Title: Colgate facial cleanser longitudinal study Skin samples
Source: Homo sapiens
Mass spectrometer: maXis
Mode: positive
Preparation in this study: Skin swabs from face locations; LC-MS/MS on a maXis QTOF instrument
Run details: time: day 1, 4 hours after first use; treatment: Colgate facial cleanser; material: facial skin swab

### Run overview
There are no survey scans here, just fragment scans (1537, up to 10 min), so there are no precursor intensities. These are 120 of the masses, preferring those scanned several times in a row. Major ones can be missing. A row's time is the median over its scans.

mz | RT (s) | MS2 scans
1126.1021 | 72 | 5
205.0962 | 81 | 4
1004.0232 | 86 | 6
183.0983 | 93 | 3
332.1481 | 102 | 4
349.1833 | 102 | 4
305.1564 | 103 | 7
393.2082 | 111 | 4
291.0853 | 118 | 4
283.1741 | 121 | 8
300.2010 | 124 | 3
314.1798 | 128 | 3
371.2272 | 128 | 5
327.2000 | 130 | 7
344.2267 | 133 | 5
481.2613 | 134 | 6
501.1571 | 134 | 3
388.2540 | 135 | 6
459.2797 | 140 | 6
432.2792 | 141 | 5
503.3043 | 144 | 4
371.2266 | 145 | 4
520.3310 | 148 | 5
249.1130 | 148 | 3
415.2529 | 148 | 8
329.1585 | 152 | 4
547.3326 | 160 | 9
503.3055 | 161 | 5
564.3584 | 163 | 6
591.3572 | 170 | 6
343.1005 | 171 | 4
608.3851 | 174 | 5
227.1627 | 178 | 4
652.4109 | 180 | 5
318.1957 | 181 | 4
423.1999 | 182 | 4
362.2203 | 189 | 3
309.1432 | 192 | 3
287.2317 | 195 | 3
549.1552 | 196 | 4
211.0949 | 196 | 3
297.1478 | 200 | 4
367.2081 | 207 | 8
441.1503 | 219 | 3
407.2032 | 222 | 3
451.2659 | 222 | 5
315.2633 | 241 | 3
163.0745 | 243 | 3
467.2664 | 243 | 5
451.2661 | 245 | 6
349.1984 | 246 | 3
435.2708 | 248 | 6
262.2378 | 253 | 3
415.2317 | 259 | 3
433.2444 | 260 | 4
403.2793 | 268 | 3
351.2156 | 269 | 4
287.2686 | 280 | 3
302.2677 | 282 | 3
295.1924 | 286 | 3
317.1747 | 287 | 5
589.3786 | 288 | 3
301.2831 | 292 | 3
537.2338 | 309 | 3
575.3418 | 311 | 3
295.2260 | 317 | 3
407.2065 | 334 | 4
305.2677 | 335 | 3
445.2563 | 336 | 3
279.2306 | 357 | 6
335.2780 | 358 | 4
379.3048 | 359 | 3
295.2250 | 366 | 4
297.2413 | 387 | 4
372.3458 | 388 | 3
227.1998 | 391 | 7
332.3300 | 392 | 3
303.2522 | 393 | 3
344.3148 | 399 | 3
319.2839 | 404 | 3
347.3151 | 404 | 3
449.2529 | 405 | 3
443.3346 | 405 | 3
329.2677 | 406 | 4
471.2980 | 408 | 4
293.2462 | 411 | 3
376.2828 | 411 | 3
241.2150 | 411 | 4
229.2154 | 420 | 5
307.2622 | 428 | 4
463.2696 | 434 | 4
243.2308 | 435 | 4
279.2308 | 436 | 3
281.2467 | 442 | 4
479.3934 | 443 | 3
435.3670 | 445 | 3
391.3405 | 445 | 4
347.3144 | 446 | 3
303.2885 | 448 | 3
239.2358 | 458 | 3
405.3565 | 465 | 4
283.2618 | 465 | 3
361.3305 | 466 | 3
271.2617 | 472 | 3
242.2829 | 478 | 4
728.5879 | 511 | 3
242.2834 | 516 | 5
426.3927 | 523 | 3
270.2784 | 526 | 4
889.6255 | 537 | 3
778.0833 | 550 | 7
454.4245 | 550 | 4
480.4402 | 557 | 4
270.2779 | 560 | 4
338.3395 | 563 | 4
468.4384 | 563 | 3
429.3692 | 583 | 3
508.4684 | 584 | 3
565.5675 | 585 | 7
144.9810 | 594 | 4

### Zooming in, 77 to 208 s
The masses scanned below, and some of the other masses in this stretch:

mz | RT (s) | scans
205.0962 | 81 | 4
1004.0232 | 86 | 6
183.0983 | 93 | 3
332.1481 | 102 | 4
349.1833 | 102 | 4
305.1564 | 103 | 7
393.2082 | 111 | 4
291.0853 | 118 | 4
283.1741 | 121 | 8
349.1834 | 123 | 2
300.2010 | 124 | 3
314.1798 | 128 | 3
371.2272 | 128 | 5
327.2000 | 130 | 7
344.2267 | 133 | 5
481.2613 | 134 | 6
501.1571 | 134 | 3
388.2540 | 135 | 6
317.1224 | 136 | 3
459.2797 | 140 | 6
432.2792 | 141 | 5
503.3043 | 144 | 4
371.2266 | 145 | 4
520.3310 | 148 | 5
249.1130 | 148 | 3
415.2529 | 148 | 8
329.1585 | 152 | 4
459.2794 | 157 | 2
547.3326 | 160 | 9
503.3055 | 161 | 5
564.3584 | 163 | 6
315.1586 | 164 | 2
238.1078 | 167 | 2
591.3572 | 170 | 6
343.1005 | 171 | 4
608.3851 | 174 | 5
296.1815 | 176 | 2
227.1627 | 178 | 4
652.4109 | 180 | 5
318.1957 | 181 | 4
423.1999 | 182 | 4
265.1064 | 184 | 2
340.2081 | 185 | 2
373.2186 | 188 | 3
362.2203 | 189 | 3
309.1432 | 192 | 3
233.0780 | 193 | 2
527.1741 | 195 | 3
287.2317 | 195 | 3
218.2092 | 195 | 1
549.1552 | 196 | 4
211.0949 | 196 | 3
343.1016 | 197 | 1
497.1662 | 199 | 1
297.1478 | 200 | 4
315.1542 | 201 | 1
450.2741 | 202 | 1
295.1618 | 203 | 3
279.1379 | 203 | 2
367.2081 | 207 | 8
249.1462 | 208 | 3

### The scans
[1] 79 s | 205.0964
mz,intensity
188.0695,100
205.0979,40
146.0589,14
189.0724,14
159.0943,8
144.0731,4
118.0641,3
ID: [M+H]+, C11H12N2O2, c1ccc2[nH]cc(CC(N)C(=O)O)c2c1, Tryptophan [level 2] Alternative with the same formula: O=C(O)CNCc1c[nH]c2ccccc12.
Fragment ions:
m/z 118.0641 C8H8N+ (loss of C3H5NO2)
m/z 146.0589 C9H8NO+ (loss of C2H5NO)
m/z 188.0695 C11H10NO2+ (loss of NH3)
m/z 205.0979 precursor

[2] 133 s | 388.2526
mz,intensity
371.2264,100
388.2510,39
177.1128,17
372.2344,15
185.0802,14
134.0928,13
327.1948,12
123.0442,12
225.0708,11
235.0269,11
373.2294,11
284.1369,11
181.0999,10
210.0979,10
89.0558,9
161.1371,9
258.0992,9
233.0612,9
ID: Ion formula C16H38NO9+; adduct and structure open. Another ion of the same compound would help confirm this. Estimated probability 0.90.
Fragment ions:
m/z 123.0442 C7H7O2+
m/z 177.1128 C8H17O4+
m/z 181.0999 C14H13+
m/z 185.0802 C9H13O4+
m/z 210.0979 C7H16NO6+
m/z 371.2264 C16H35O9+ (loss of NH3)
m/z 388.2510 precursor

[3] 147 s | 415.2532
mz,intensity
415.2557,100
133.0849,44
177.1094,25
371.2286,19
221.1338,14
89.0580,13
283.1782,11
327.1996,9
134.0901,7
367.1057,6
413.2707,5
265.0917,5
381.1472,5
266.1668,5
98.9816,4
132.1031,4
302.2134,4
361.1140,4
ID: Ion formula C18H39O10+; adduct and structure open. May be an in-source fragment. Estimated probability 0.99.
Fragment ions:
m/z 133.0849 C6H13O3+
m/z 221.1338 C17H17+
m/z 327.1996 C14H31O8+ (loss of C4H8O2)
m/z 371.2286 C16H35O9+ (loss of C2H4O)
m/z 415.2557 precursor

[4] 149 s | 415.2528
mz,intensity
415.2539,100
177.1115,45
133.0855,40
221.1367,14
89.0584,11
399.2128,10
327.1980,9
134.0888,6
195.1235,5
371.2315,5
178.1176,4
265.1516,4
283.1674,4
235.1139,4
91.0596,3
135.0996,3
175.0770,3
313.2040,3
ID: Ion formula C18H39O10+; adduct and structure open. Estimated probability 0.99. Likely class: Organooxygen compounds. May be an in-source fragment.
Fragment ions:
m/z 89.0584 C4H9O2+
m/z 133.0855 C6H13O3+
m/z 177.1115 C8H17O4+
m/z 195.1235 C8H19O5+
m/z 221.1367 C10H21O5+ (loss of C8H18O5)
m/z 415.2539 precursor

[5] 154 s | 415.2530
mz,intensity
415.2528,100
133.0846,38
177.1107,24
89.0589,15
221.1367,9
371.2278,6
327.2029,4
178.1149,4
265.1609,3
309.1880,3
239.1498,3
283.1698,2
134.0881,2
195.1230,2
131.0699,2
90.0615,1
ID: C18H38O10, seen as [M+H]+. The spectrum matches Nonaethylene glycol, C(COCCOCCOCCOCCOCCOCCO)OCCOCCO (MSI level 2).
Fragment ions:
m/z 89.0589 C4H9O2+
m/z 131.0699 C6H11O3+
m/z 133.0846 C6H13O3+
m/z 177.1107 C8H17O4+
m/z 195.1230 C8H19O5+
m/z 221.1367 C10H21O5+ (loss of C8H18O5)
m/z 239.1498 C10H23O6+ (loss of C8H16O4)
m/z 309.1880 C14H29O7+ (loss of C4H10O3)
m/z 327.2029 C14H31O8+ (loss of C4H8O2)
m/z 371.2278 C16H35O9+ (loss of C2H4O)
m/z 415.2528 precursor

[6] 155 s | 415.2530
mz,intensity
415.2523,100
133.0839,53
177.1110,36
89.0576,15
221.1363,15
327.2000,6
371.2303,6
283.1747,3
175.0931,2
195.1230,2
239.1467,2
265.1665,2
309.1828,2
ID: C18H38O10, seen as [M+H]+. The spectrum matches Nonaethylene glycol, OCCOCCOCCOCCOCCOCCOCCOCCOCCO (MSI level 2). Regioisomers cannot be ruled out by MS2. Class: Organic oxygen compounds > Organooxygen compounds.
Fragment ions:
m/z 177.1110 C8H17O4+
m/z 195.1230 C8H19O5+
m/z 221.1363 C10H21O5+ (loss of C8H18O5)
m/z 239.1467 C10H23O6+ (loss of C8H16O4)
m/z 283.1747 C12H27O7+ (loss of C6H12O3)
m/z 327.2000 C14H31O8+ (loss of C4H8O2)
m/z 415.2523 precursor

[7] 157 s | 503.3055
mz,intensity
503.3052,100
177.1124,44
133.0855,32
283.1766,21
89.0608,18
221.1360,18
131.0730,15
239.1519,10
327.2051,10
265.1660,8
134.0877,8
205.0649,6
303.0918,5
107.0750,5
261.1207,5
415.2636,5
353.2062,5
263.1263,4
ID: Ion formula C22H47O12+; adduct and structure open. Estimated probability 0.99. Likely class: Organooxygen compounds. May be an in-source fragment.
Fragment ions:
m/z 89.0608 C4H9O2+
m/z 133.0855 C6H13O3+
m/z 177.1124 C8H17O4+
m/z 205.0649 C15H9O+
m/z 263.1263 C15H19O4+
m/z 265.1660 C12H25O6+
m/z 283.1766 C12H27O7+
m/z 303.0918 C9H19O11+
m/z 503.3052 precursor

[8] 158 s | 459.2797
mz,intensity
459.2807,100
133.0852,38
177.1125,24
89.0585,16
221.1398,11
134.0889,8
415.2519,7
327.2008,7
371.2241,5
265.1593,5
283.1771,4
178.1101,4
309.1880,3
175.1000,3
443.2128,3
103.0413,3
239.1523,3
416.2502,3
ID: C20H42O11, [M+H]+: decaethylene glycol or an isomer (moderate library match). OCCOCCOCCOCCOCCOCCOCCOCCOCCOCCO. (Organic oxygen compounds > Organooxygen compounds).
Fragment ions:
m/z 89.0585 C4H9O2+
m/z 133.0852 C6H13O3+
m/z 177.1125 C8H17O4+
m/z 221.1398 C10H21O5+
m/z 309.1880 C14H29O7+ (loss of C6H14O4)
m/z 327.2008 C14H31O8+ (loss of C6H12O3)
m/z 371.2241 C16H35O9+ (loss of C4H8O2)
m/z 415.2519 C18H39O10+ (loss of C2H4O)
m/z 459.2807 precursor

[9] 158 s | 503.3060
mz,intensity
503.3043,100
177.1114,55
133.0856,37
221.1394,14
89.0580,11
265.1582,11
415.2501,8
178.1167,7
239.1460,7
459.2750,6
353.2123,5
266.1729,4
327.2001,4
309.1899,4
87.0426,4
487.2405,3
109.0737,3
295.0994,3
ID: Ion formula C22H47O12+; adduct and structure open. Estimated probability 0.97. Likely class: Organooxygen compounds. May be an in-source fragment.
Fragment ions:
m/z 87.0426 C4H7O2+
m/z 133.0856 C6H13O3+
m/z 177.1114 C8H17O4+
m/z 221.1394 C10H21O5+
m/z 265.1582 C19H21O+
m/z 309.1899 C14H29O7+ (loss of C8H18O5)
m/z 327.2001 C14H31O8+ (loss of C8H16O4)
m/z 415.2501 C18H39O10+ (loss of C4H8O2)
m/z 503.3043 precursor

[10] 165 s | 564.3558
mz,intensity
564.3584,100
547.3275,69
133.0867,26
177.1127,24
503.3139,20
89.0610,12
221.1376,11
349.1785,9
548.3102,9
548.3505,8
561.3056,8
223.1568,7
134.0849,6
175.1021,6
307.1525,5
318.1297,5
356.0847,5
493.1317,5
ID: [M+NH4]+ of C24H50O13, probably dodecaethylene glycol, OCCOCCOCCOCCOCCOCCOCCOCCOCCOCCOCCOCCO. Estimated probability 0.83. Likely class: Organooxygen compounds.
Structure candidates for C24H50O13 [M+NH4]+, most likely first:
dodecaethylene glycol, OCCOCCOCCOCCOCCOCCOCCOCCOCCOCCOCCOCCO (83%)
other (17%)
Fragment ions:
m/z 133.0867 C6H13O3+
m/z 177.1127 C8H17O4+
m/z 221.1376 C10H21O5+
m/z 307.1525 C17H23O5+
m/z 547.3275 C24H51O13+ (loss of NH3)
m/z 564.3584 precursor

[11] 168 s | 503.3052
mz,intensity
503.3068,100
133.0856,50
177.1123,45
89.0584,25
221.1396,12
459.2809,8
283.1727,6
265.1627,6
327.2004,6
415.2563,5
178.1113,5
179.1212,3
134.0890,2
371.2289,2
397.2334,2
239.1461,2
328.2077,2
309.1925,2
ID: Ion formula C22H47O12+; adduct and structure open. Estimated probability 0.99. Likely class: Organooxygen compounds.
Fragment ions:
m/z 89.0584 C4H9O2+
m/z 133.0856 C6H13O3+
m/z 177.1123 C8H17O4+
m/z 221.1396 C10H21O5+
m/z 265.1627 C12H25O6+
m/z 283.1727 C12H27O7+
m/z 309.1925 C14H29O7+ (loss of C8H18O5)
m/z 327.2004 C14H31O8+ (loss of C8H16O4)
m/z 371.2289 C16H35O9+ (loss of C6H12O3)
m/z 415.2563 C18H39O10+ (loss of C4H8O2)
m/z 459.2809 C20H43O11+ (loss of C2H4O)
m/z 503.3068 precursor

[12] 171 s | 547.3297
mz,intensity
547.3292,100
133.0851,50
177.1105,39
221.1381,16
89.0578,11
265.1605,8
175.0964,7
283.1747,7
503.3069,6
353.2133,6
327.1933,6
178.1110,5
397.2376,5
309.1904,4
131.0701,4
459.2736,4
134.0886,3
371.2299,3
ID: Comes out with scan 10, and together they fit one molecule, C24H50O13, as [M+NH4]+ there and [M+H]+ here. So this ion is probably C24H51O13+.
Fragment ions:
m/z 131.0701 C6H11O3+
m/z 133.0851 C6H13O3+
m/z 175.0964 C8H15O4+
m/z 177.1105 C8H17O4+
m/z 221.1381 C10H21O5+
m/z 265.1605 C19H21O+
m/z 283.1747 C12H27O7+
m/z 309.1904 C14H29O7+
m/z 371.2299 C16H35O9+ (loss of C8H16O4)
m/z 503.3069 C22H47O12+ (loss of C2H4O)
m/z 547.3292 precursor

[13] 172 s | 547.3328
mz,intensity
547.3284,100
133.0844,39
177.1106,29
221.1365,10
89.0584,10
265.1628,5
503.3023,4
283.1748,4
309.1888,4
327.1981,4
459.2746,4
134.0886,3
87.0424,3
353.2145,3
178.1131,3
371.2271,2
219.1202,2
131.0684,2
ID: Appears at about the same time as scan 10, and together they fit one molecule, C24H50O13, as [M+NH4]+ there and [M+H]+ here. That would make the ion C24H51O13+.
Fragment ions:
m/z 89.0584 C4H9O2+
m/z 133.0844 C6H13O3+
m/z 177.1106 C8H17O4+
m/z 221.1365 C10H21O5+
m/z 265.1628 C12H25O6+
m/z 283.1748 C12H27O7+
m/z 309.1888 C14H29O7+
m/z 327.1981 C14H31O8+
m/z 353.2145 C16H33O8+ (loss of C8H18O5)
m/z 371.2271 C16H35O9+ (loss of C8H16O4)
m/z 503.3023 C22H47O12+ (loss of C2H4O)
m/z 547.3284 precursor

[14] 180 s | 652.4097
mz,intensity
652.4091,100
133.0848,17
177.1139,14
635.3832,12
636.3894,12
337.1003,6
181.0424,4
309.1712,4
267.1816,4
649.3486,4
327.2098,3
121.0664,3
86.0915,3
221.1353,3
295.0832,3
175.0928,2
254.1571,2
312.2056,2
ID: Ion formula C28H62NO15+; adduct and structure open. Estimated probability 0.96. Likely class: Organooxygen compounds.
Fragment ions:
m/z 133.0848 C6H13O3+
m/z 267.1816 C12H27O6+
m/z 327.2098 C25H27+
m/z 635.3832 C28H59O15+ (loss of NH3)
m/z 652.4091 precursor

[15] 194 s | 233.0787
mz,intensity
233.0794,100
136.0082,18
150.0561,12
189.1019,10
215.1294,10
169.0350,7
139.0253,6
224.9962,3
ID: Ion formula probably C11H14NaO4+. This scan alone may not settle the call.

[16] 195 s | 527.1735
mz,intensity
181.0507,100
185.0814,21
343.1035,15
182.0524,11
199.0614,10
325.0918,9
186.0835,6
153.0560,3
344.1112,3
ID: [M+H]+ of C24H30O13; a weak lead is COc1cc(C(=O)OCC2OC(Oc3cc(OC)c(OC)c(OC)c3)C(O)C(O)C2O)cc(OC)c1O or something close to it. Estimated probability 0.53.
Structure candidates for C24H30O13 [M+H]+, most likely first:
COc1cc(C(=O)OCC2OC(Oc3cc(OC)c(OC)c(OC)c3)C(O)C(O)C2O)cc(OC)c1O (12%)
COc1cc(OC)c(OC2OC(COC(=O)c3cc(OC)c(O)c(OC)c3)C(O)C(O)C2O)c(OC)c1 (in silico) (4%)
other (84%)
Fragment ions:
m/z 181.0507 C9H9O4+
m/z 185.0814 C9H13O4+
m/z 199.0614 C9H11O5+
m/z 325.0918 C15H17O8+
m/z 343.1035 C15H19O9+ (loss of C9H12O4)

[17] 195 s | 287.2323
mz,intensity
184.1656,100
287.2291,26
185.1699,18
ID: Ion formula C15H31N2O3+; adduct and structure open. This scan alone may not settle the call. Much of the strong signal is not assigned to this ion.

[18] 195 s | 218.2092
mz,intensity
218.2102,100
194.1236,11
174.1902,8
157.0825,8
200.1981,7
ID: Ion formula C12H28NO2+; adduct and structure open. This scan alone may not settle the call.

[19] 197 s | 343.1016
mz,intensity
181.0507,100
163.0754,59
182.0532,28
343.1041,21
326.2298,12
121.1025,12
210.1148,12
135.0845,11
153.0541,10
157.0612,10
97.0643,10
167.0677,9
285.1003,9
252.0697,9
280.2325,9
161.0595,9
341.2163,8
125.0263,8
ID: Likely formula C15H18O9 ([M+H]+, ion C15H19O9+). This scan alone may not settle the call. Estimated probability 0.74.
Fragment ions:
m/z 97.0643 C6H9O+
m/z 153.0541 C8H9O3+ (loss of C7H10O6)
m/z 161.0595 C10H9O2+ (loss of C5H10O7)
m/z 163.0754 C10H11O2+ (loss of C5H8O7)
m/z 181.0507 C9H9O4+ (loss of C6H10O5)
m/z 343.1041 precursor

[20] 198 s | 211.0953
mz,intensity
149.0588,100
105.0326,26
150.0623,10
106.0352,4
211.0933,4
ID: [M+H]+ of C11H14O4, probably 2-(2-Hydroxyethoxy)ethyl benzoate, O=C(OCCOCCO)c1ccccc1. Estimated probability 0.76. Likely class: Benzene and substituted derivatives.
Structure candidates for C11H14O4 [M+H]+, most likely first:
2-(2-Hydroxyethoxy)ethyl benzoate, O=C(OCCOCCO)c1ccccc1 (76%)
other (24%)
Fragment ions:
m/z 105.0326 C7H5O+ benzoyl
m/z 149.0588 C9H9O2+ (loss of C2H6O2)

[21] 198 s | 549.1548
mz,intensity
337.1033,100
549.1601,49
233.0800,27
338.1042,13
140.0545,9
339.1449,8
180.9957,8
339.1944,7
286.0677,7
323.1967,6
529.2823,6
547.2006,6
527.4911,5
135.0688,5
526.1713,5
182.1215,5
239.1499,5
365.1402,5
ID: Appears at about the same time as scan 16, and together they fit one molecule, C24H30O13, as [M+H]+ there and [M+Na]+ here. So this ion is probably C24H30NaO13+.
Fragment ions:
m/z 233.0800 C13H13O4+
m/z 239.1499 C10H23O6+
m/z 337.1033 C18H18NaO5+
m/z 339.1449 C17H23O7+
m/z 549.1601 precursor

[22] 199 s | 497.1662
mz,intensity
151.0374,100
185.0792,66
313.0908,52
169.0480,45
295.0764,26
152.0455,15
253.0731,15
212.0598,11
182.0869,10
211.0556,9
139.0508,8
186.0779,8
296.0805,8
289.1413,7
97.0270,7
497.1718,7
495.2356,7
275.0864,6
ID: [M+H]+ of C23H28O12; a weak lead is COc1cc(C(=O)OCC2OC(Oc3cc(OC)c(OC)c(OC)c3)C(O)C(O)C2O)ccc1O or something close to it. Estimated probability 0.52. Likely class: Tannins.
Structure candidates for C23H28O12 [M+H]+, most likely first:
COc1cc(C(=O)OCC2OC(Oc3cc(OC)c(OC)c(OC)c3)C(O)C(O)C2O)ccc1O (44%)
other (56%)
Fragment ions:
m/z 97.0270 C5H5O2+
m/z 151.0374 C8H7O3+
m/z 169.0480 C8H9O4+
m/z 185.0792 C9H13O4+
m/z 289.1413 C17H21O4+
m/z 313.0908 C14H17O8+ (loss of C9H12O4)

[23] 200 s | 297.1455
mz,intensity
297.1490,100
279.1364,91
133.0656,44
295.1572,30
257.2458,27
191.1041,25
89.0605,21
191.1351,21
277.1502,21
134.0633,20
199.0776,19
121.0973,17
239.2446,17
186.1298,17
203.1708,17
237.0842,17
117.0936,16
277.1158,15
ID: Ion formula C19H21O3+; adduct and structure open. This scan alone may not settle the call. Much of the strong signal is not assigned to this ion.

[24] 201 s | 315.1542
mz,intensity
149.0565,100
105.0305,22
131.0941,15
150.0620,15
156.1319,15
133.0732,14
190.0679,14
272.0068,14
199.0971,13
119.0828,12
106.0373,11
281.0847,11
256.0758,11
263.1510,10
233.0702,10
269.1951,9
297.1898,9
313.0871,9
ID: Tentative formulas, best first: C14H23N2O6+, score 0.60. The first would be C14H22N2O6 as [M+H]+. Under C14H23N2O6+: peaks explained: 199.0971 C10H15O4+, 149.0565 C4H9N2O4+, 105.0305 C2H5N2O3+.

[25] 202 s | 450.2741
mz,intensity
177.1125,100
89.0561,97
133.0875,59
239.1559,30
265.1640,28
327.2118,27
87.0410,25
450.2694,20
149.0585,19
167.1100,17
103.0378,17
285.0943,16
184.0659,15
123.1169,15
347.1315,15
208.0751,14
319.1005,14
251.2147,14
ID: Small ions: 123.1169 C9H15+, 103.0378 C4H7O3+.

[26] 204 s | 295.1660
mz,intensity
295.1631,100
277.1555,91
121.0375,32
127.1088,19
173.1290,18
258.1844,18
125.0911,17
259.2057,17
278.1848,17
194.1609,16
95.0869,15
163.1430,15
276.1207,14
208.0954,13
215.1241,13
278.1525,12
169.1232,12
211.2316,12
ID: Ion formula probably C15H23N2O4+. This scan alone may not settle the call.

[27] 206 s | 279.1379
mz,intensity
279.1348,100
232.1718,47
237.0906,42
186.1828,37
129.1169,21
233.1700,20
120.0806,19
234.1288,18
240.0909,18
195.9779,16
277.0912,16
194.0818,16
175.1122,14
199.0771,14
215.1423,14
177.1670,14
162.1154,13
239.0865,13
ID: Losses from the precursor: C3H6 to 237.0906. Small ions: 120.0806 C8H10N+. Commonly read as 120.0806 (phenylalanine immonium), though other structures fit.

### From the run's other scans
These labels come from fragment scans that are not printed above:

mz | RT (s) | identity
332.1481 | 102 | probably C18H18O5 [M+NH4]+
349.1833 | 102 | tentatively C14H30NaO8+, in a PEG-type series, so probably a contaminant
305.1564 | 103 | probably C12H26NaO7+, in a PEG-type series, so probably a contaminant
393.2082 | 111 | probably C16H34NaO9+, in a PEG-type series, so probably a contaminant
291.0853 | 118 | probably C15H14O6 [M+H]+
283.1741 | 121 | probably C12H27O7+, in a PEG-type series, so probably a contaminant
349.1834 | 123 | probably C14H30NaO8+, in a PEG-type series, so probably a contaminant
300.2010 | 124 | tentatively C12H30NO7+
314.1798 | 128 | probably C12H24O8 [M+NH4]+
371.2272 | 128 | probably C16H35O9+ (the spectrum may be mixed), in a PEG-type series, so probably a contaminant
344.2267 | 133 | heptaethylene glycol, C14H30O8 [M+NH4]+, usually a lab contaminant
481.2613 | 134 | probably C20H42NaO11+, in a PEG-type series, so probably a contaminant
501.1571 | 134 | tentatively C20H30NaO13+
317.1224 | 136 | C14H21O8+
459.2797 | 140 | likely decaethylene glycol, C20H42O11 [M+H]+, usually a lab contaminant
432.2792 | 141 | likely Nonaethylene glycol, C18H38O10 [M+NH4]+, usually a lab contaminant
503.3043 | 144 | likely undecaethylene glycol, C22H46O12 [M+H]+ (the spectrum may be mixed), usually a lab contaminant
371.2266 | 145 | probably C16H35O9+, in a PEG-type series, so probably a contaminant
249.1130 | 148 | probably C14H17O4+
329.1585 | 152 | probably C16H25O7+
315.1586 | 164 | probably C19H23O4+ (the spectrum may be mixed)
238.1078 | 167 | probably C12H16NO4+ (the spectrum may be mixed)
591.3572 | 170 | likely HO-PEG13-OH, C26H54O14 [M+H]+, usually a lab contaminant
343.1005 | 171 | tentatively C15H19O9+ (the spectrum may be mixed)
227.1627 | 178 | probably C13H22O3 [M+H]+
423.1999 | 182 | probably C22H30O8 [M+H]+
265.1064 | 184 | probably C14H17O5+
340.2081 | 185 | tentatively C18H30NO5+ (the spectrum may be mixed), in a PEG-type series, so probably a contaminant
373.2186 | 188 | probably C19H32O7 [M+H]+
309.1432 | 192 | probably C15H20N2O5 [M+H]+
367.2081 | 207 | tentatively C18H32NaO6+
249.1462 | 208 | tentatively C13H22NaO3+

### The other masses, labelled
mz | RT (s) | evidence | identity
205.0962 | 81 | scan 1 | putatively Tryptophan or an isomer, C11H12N2O2 [M+H]+
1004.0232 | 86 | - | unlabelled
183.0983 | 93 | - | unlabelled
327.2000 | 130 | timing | probably [M+H]+ of the molecule that gives 344.2267 (heptaethylene glycol), usually a lab contaminant
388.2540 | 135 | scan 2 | probably C16H38NO9+
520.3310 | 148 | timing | probably [M+NH4]+ of the molecule that gives 503.3043 (likely undecaethylene glycol), usually a lab contaminant
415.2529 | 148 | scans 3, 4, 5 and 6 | putatively Nonaethylene glycol, C18H38O10 [M+H]+, usually a lab contaminant
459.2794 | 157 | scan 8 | tentatively decaethylene glycol or an isomer, C20H42O11 [M+H]+, usually a lab contaminant
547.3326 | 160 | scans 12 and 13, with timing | probably [M+H]+ of the molecule that gives 564.3584 (likely dodecaethylene glycol), usually a lab contaminant
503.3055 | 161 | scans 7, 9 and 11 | C22H47O12+, in a PEG-type series, so probably a contaminant
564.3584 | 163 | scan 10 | likely dodecaethylene glycol, C24H50O13 [M+NH4]+, usually a lab contaminant
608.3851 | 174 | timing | probably [M+NH4]+ of the molecule that gives 591.3572 (likely HO-PEG13-OH), usually a lab contaminant
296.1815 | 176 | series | probably an ethoxylated polymer, one of a series 44.026 Da apart in neutral mass
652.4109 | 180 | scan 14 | C28H62NO15+, in a PEG-type series, so probably a contaminant
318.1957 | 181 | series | probably an ethoxylated polymer, one of a series 44.026 Da apart in neutral mass
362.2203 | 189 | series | probably an ethoxylated polymer, one of a series 44.026 Da apart in neutral mass
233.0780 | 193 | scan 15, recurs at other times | tentatively C11H14NaO4+ (perhaps background, or a peak's tail)
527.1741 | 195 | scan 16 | tentatively COc1cc(C(=O)OCC2OC(Oc3cc(OC)c(OC)c(OC)c3)C(O)C(O)C2O)cc(OC)c1O or an isomer, C24H30O13 [M+H]+
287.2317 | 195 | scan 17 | probably C15H31N2O3+ (the spectrum may be mixed)
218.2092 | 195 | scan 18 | probably C12H28NO2+
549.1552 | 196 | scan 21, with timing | probably [M+Na]+ of the molecule that gives 527.1741 (C24H30O13)
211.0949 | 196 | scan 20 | likely 2-(2-Hydroxyethoxy)ethyl benzoate, C11H14O4 [M+H]+, usually a lab contaminant
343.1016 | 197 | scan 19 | probably C15H18O9 [M+H]+
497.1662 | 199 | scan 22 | tentatively COc1cc(C(=O)OCC2OC(Oc3cc(OC)c(OC)c(OC)c3)C(O)C(O)C2O)ccc1O or an isomer, C23H28O12 [M+H]+
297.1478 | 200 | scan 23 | probably C19H21O3+ (the spectrum may be mixed)
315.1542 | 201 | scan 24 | unlabelled
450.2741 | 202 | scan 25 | unlabelled
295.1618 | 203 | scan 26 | tentatively C15H23N2O4+
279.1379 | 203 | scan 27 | unlabelled

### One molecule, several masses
- At 133 s, 2 masses probably come from one molecule, heptaethylene glycol (C14H30O8), usually a lab contaminant: 344.2267 [M+NH4]+ and 327.2000 [M+H]+.
- At 144 s, 2 masses probably come from one molecule, likely undecaethylene glycol (C22H46O12), usually a lab contaminant: 503.3043 [M+H]+ and 520.3310 [M+NH4]+.
- At 163 s, 2 masses probably come from one molecule, likely dodecaethylene glycol (C24H50O13), usually a lab contaminant: 564.3584 [M+NH4]+ and 547.3326 [M+H]+.
- At 170 s, 2 masses probably come from one molecule, likely HO-PEG13-OH (C26H54O14), usually a lab contaminant: 591.3572 [M+H]+ and 608.3851 [M+NH4]+.
- At 195 s, 2 masses probably come from one molecule, tentatively COc1cc(C(=O)OCC2OC(Oc3cc(OC)c(OC)c(OC)c3)C(O)C(O)C2O)cc(OC)c1O or an isomer (C24H30O13): 527.1741 [M+H]+ and 549.1552 [M+Na]+.